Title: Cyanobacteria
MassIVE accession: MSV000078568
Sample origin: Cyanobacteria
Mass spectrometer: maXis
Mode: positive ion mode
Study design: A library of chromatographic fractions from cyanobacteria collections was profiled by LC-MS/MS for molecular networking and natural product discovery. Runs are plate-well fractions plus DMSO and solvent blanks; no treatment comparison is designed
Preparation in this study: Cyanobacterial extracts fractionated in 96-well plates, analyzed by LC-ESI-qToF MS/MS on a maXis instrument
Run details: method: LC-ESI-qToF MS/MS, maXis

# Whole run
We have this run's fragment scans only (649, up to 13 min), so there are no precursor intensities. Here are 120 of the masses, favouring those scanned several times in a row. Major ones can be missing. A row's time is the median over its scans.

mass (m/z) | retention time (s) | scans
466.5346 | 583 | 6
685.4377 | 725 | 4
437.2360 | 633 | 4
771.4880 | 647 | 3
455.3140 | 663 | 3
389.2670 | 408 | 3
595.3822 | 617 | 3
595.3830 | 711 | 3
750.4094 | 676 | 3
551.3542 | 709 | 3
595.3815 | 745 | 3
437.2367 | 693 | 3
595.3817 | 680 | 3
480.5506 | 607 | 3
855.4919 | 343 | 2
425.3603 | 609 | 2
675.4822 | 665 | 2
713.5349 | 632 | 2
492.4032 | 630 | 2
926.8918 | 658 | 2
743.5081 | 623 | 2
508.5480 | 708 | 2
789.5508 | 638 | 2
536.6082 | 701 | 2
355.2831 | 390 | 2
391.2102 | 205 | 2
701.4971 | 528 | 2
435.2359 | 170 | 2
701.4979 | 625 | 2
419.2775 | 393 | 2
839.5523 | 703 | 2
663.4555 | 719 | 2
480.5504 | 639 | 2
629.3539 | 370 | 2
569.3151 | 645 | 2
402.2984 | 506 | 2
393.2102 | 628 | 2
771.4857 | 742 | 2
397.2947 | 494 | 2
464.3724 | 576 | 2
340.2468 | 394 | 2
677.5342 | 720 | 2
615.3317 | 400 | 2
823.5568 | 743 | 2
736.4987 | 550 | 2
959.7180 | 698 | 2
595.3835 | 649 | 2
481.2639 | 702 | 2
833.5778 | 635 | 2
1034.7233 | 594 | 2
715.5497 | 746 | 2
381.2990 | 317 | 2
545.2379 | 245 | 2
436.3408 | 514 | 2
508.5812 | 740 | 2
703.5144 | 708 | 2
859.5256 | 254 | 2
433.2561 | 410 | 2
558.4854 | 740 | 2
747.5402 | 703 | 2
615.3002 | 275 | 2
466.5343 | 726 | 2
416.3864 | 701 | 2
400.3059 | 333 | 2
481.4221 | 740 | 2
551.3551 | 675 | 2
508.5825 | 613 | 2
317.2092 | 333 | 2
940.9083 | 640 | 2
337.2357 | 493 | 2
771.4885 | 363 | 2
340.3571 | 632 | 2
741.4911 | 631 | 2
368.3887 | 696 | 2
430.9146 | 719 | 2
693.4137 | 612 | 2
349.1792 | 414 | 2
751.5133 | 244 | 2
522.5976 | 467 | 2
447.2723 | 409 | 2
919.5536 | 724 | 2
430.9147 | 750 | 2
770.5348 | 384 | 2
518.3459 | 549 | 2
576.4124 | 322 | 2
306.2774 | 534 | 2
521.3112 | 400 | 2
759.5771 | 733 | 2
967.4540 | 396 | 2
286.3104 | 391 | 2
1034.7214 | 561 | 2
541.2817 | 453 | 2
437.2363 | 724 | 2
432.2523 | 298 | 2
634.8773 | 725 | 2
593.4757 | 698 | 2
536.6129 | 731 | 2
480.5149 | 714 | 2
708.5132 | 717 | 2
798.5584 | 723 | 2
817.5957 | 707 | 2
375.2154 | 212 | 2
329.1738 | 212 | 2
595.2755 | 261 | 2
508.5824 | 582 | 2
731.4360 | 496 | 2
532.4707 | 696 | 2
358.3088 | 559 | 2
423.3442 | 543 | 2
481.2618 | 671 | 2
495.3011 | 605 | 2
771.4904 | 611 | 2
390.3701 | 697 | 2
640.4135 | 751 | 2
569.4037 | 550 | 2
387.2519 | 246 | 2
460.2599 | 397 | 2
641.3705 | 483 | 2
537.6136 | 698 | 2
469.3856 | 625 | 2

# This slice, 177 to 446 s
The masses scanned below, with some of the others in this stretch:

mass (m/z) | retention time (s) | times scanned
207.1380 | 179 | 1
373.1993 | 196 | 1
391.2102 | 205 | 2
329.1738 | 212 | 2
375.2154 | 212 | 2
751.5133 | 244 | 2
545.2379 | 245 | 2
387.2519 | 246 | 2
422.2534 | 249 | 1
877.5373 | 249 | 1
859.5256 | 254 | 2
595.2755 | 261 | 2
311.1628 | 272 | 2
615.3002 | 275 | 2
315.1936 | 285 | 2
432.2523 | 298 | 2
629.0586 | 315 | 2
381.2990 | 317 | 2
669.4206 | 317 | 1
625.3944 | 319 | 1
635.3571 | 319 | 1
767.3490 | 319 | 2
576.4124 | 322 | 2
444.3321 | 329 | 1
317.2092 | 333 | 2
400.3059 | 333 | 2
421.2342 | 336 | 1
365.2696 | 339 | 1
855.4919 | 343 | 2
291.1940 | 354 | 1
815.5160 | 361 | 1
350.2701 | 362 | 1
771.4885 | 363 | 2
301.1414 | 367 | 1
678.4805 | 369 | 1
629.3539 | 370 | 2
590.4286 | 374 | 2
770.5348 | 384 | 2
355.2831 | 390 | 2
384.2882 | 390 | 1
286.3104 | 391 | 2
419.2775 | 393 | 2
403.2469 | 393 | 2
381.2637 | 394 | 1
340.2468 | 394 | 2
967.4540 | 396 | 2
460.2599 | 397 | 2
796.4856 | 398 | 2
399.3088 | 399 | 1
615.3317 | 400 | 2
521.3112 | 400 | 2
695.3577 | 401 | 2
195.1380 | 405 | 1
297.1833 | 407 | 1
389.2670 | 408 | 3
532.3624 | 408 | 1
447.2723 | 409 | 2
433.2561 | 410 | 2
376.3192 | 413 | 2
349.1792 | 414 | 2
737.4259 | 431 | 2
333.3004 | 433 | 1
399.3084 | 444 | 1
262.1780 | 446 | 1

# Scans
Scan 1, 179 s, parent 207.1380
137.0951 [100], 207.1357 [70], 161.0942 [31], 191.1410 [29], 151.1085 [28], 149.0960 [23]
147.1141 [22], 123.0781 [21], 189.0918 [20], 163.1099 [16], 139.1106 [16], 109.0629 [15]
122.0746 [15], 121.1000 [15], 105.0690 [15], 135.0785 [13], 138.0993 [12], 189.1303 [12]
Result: The ion is C13H19O2+. Confidence 0.94.
Ranked candidates for C13H18O2 [M+H]+: 4-Oxo-b-ionone, CC(=O)C=CC1=C(C)C(=O)CCC1(C)C, p=0.18 | 3-but-3-enoyl-2,4,4-trimethylcyclohex-2-en-1-one, C=CCC(=O)C1=C(C)C(=O)CCC1(C)C, p=0.03 | none of these, p=0.79

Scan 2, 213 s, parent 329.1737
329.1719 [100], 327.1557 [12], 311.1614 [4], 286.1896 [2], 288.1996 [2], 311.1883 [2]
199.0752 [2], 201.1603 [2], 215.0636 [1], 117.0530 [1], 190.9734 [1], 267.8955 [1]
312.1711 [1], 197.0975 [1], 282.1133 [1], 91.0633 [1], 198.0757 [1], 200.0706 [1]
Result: Neutral losses: H2O to 311.1614. Best ion formula, uncertain: C20H25O4+.

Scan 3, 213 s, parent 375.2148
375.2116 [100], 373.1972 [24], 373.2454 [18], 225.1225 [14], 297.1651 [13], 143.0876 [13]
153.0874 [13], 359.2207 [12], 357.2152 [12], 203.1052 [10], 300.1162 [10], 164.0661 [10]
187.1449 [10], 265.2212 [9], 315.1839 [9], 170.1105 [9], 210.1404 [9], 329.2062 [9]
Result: Neutral losses: CH2O2 to 329.2062, C6H6 to 297.1651. Best ion formula, uncertain: C22H31O5+. This scan alone may not settle the call.

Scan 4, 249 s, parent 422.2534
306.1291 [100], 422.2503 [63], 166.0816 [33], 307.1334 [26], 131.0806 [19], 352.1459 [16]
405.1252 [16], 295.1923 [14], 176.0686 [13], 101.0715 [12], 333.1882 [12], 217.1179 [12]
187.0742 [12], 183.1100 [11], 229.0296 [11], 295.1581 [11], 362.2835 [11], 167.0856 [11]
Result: Best ion formula, uncertain: C21H37NNaO6+. This scan alone may not settle the call. Confidence 0.71.

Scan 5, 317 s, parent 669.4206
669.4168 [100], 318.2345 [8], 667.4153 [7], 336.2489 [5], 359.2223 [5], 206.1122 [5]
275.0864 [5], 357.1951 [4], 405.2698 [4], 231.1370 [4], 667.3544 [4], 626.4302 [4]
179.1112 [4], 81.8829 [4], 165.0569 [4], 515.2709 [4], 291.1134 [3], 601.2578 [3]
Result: Best ion formula, uncertain: C34H62NaO11+. This ion alone may not settle the call.

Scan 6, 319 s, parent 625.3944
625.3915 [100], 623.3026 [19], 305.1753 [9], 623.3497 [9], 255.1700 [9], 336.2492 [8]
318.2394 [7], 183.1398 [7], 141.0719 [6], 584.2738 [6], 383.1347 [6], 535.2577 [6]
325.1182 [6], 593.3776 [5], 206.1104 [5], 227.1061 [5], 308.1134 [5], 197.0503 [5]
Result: The ion is C32H58NaO10+. This ion alone may not settle the call.

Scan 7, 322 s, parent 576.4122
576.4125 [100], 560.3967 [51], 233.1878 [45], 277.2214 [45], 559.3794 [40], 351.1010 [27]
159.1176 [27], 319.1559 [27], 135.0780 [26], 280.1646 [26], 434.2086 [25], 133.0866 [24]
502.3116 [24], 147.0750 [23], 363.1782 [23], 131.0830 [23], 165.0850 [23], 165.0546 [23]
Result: Neutral losses: NH3 to 559.3794. The ion is C30H58NO9+. Confidence 0.95. Class: Benzene and substituted derivatives. This scan alone may not settle the call.

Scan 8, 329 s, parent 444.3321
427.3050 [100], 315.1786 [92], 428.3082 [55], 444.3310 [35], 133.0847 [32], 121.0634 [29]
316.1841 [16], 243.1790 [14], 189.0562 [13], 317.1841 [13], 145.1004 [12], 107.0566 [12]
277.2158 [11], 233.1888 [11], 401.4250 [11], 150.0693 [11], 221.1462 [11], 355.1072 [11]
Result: Neutral losses: NH3 to 427.3050. Tentatively CC(C)(C)CC(C)(C)c1ccc(OCCOCCOCCOCCOCCO)cc1 (C24H42O6, [M+NH4]+). This scan alone may not settle the call. Confidence 0.67.
Ranked candidates for C24H42O6 [M+NH4]+: CC(C)(C)CC(C)(C)c1ccc(OCCOCCOCCOCCOCCO)cc1, p=0.67 | CCCCCC(C)(C)c1ccc(OCCOCCOCCOCCOCCO)cc1, p=0.04 | none of these, p=0.29

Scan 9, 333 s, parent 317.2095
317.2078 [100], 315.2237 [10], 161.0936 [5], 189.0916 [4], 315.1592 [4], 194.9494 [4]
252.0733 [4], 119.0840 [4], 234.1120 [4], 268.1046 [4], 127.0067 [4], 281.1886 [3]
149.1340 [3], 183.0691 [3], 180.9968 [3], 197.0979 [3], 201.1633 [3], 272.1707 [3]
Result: Neutral losses: 2 H2O to 281.1886. Best ion formula, uncertain: C20H29O3+. This scan alone may not settle the call.

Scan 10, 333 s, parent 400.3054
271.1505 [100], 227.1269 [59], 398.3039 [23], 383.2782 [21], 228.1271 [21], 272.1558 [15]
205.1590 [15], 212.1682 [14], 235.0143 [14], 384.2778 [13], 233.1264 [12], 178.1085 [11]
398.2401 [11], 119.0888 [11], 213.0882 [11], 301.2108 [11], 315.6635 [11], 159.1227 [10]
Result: Neutral losses: NH3 to 383.2782. The ion is C22H42NO5+. This scan alone may not settle the call. Some main peaks are unassigned, so the spectrum may be mixed.

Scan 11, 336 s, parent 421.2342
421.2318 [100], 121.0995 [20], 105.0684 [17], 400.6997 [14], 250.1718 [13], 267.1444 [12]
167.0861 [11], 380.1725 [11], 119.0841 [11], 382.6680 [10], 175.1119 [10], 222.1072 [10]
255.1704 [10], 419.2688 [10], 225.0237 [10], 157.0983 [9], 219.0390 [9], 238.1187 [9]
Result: Best ion formula, uncertain: C18H39NaO7P+. This scan alone may not settle the call.

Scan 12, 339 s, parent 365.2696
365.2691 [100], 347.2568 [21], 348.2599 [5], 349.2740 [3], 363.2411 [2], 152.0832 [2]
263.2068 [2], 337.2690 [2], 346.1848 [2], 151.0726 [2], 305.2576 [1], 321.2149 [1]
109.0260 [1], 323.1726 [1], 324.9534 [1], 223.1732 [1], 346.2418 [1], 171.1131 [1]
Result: Neutral losses: H2O to 347.2568. Best ion formula, uncertain: C22H37O4+. This ion alone may not settle the call. Confidence 0.59.

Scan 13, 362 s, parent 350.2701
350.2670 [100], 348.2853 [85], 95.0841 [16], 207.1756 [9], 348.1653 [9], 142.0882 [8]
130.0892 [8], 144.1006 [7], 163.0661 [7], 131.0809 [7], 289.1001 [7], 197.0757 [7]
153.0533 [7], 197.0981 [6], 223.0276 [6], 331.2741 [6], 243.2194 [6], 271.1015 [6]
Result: Best ion formula, uncertain: C21H36NO3+.

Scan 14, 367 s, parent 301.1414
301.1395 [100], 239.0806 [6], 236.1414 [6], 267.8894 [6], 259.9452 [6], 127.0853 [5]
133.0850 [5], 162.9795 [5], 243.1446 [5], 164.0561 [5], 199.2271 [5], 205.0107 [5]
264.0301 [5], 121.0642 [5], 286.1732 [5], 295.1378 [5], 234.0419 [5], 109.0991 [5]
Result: Best ion formula, uncertain: C16H22NaO4+. This ion alone may not settle the call.

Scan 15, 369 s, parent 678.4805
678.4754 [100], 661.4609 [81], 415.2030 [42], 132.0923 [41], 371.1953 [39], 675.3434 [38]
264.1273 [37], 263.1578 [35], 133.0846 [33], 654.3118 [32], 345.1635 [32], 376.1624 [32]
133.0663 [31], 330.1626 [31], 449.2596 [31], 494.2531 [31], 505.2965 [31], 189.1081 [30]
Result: Best ion formula, uncertain: C35H68NO11+. This scan alone may not settle the call.

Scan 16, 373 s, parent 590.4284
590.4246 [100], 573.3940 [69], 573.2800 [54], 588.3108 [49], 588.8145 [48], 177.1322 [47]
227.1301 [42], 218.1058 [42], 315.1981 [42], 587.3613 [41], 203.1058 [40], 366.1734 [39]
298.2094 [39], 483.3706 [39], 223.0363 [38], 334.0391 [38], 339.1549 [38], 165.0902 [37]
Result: Best ion formula, uncertain: C31H60NO9+. This scan alone may not settle the call.

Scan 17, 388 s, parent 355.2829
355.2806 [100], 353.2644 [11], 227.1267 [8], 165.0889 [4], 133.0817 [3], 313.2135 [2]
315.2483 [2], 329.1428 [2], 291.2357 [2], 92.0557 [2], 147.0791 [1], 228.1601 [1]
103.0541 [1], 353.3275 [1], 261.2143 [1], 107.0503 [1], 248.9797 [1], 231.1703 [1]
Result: Best ion formula, uncertain: C21H39O4+. This scan alone may not settle the call.

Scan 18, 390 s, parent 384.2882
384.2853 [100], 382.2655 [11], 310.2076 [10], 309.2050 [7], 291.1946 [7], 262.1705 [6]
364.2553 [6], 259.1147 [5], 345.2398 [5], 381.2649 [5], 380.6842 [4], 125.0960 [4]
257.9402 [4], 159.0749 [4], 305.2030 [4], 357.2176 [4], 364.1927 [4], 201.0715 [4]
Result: Best ion formula, uncertain: C23H39NNaO2+. This ion alone may not settle the call.

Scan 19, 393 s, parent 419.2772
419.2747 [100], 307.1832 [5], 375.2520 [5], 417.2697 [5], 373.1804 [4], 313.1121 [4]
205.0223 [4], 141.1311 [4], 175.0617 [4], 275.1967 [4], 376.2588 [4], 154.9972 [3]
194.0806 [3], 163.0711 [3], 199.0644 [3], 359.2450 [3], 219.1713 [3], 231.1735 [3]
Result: Best ion formula, uncertain: C23H40NaO5+. This ion alone may not settle the call.

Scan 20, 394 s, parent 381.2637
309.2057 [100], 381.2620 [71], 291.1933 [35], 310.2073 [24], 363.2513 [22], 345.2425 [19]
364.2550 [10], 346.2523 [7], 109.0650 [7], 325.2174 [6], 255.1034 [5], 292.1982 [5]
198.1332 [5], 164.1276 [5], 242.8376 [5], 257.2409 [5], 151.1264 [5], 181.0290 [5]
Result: Neutral losses: H2O to 363.2513, 2 H2O to 345.2425. Best ion formula, uncertain: C22H37O5+. Confidence 0.57.

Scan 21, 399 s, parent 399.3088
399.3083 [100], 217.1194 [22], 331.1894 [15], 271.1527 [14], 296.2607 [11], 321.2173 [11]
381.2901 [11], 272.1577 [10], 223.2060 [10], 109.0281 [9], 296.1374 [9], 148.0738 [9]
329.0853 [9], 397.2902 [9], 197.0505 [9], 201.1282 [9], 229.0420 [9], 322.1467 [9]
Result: Best ion formula, uncertain: C21H44NaO5+. This ion alone may not settle the call.

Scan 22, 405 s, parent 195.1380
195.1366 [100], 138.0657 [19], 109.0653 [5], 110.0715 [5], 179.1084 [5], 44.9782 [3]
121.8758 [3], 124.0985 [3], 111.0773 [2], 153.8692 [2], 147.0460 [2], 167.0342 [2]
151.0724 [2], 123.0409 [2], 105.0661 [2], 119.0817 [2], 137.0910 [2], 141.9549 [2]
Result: Best ion formula, uncertain: C12H19O2+. Confidence 0.70.

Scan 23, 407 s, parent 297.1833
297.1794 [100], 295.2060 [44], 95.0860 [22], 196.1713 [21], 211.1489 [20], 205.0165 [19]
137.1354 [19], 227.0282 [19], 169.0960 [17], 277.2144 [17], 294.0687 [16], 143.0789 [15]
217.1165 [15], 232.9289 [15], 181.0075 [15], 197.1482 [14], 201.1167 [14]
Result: Best ion formula, uncertain: C18H26NaO2+. This ion alone may not settle the call.

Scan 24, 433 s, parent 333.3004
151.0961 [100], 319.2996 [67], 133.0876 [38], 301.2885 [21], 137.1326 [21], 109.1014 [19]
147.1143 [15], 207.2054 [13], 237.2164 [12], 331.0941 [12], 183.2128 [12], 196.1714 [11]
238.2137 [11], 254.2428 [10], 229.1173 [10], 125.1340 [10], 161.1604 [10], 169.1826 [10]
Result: Best ion formula, uncertain: C19H41O4+. This scan alone may not settle the call. Confidence 0.68.
Ranked candidates for C19H40O4 [M+H]+: 2-[2-(2-tridecoxyethoxy)ethoxy]ethanol, CCCCCCCCCCCCCOCCOCCOCCO, p=0.27 | 2-[2-(2-tridecan-5-yloxyethoxy)ethoxy]ethanol, CCCCCCCCC(CCCC)OCCOCCOCCO, p=0.03 | 2-[2-(2-tridecan-6-yloxyethoxy)ethoxy]ethanol, CCCCCCCC(CCCCC)OCCOCCOCCO, p=0.03 | none of these, p=0.67

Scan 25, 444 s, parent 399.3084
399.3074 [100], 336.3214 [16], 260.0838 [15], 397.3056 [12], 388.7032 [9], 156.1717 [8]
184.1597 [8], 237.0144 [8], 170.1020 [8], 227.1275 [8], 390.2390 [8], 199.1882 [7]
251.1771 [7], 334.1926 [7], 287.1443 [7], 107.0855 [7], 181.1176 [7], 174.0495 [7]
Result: The ion is C21H44NaO5+. This ion alone may not settle the call.

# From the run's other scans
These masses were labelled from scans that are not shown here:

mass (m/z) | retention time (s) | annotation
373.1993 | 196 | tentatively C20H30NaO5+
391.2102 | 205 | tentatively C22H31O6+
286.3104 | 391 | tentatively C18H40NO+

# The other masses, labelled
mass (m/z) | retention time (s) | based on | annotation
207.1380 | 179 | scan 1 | C13H19O2+
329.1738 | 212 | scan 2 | tentatively C20H25O4+
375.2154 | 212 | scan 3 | tentatively C22H31O5+
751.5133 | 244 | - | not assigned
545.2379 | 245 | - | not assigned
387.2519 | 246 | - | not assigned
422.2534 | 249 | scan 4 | tentatively C21H37NNaO6+
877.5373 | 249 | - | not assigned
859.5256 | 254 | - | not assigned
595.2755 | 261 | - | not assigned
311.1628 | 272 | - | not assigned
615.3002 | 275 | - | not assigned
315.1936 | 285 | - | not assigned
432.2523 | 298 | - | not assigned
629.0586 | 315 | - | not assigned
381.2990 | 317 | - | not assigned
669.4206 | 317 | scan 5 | tentatively C34H62NaO11+
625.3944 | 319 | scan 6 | probably C32H58NaO10+
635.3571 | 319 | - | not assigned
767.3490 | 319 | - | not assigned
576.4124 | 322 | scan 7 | probably C30H58NO9+
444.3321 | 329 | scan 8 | tentatively CC(C)(C)CC(C)(C)c1ccc(OCCOCCOCCOCCOCCO)cc1, C24H42O6 [M+NH4]+, usually a lab contaminant
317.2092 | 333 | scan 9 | tentatively C20H29O3+
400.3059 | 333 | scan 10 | probably C22H42NO5+ (the spectrum may be mixed)
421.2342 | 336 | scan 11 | tentatively C18H39NaO7P+
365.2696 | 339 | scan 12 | tentatively C22H37O4+
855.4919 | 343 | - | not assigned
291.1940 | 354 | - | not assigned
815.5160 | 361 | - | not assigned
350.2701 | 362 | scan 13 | tentatively C21H36NO3+
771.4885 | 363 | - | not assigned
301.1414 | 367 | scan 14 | tentatively C16H22NaO4+
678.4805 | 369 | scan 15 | tentatively C35H68NO11+
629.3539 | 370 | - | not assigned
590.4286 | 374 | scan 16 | tentatively C31H60NO9+
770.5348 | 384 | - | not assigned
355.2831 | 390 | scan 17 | tentatively C21H39O4+
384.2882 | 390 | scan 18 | tentatively C23H39NNaO2+
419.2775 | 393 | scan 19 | tentatively C23H40NaO5+
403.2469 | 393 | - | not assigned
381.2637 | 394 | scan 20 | tentatively C22H37O5+
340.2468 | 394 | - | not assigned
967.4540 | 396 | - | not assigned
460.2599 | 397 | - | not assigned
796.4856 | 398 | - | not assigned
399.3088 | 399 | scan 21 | tentatively C21H44NaO5+
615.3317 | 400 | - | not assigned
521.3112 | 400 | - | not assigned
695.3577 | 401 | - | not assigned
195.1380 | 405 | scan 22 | tentatively C12H19O2+
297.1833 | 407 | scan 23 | tentatively C18H26NaO2+
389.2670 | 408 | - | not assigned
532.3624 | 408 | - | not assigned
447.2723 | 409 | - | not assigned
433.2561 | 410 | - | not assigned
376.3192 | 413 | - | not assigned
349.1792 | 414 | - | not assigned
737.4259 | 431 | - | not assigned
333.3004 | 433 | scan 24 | tentatively C19H41O4+
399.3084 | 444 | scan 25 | probably C21H44NaO5+
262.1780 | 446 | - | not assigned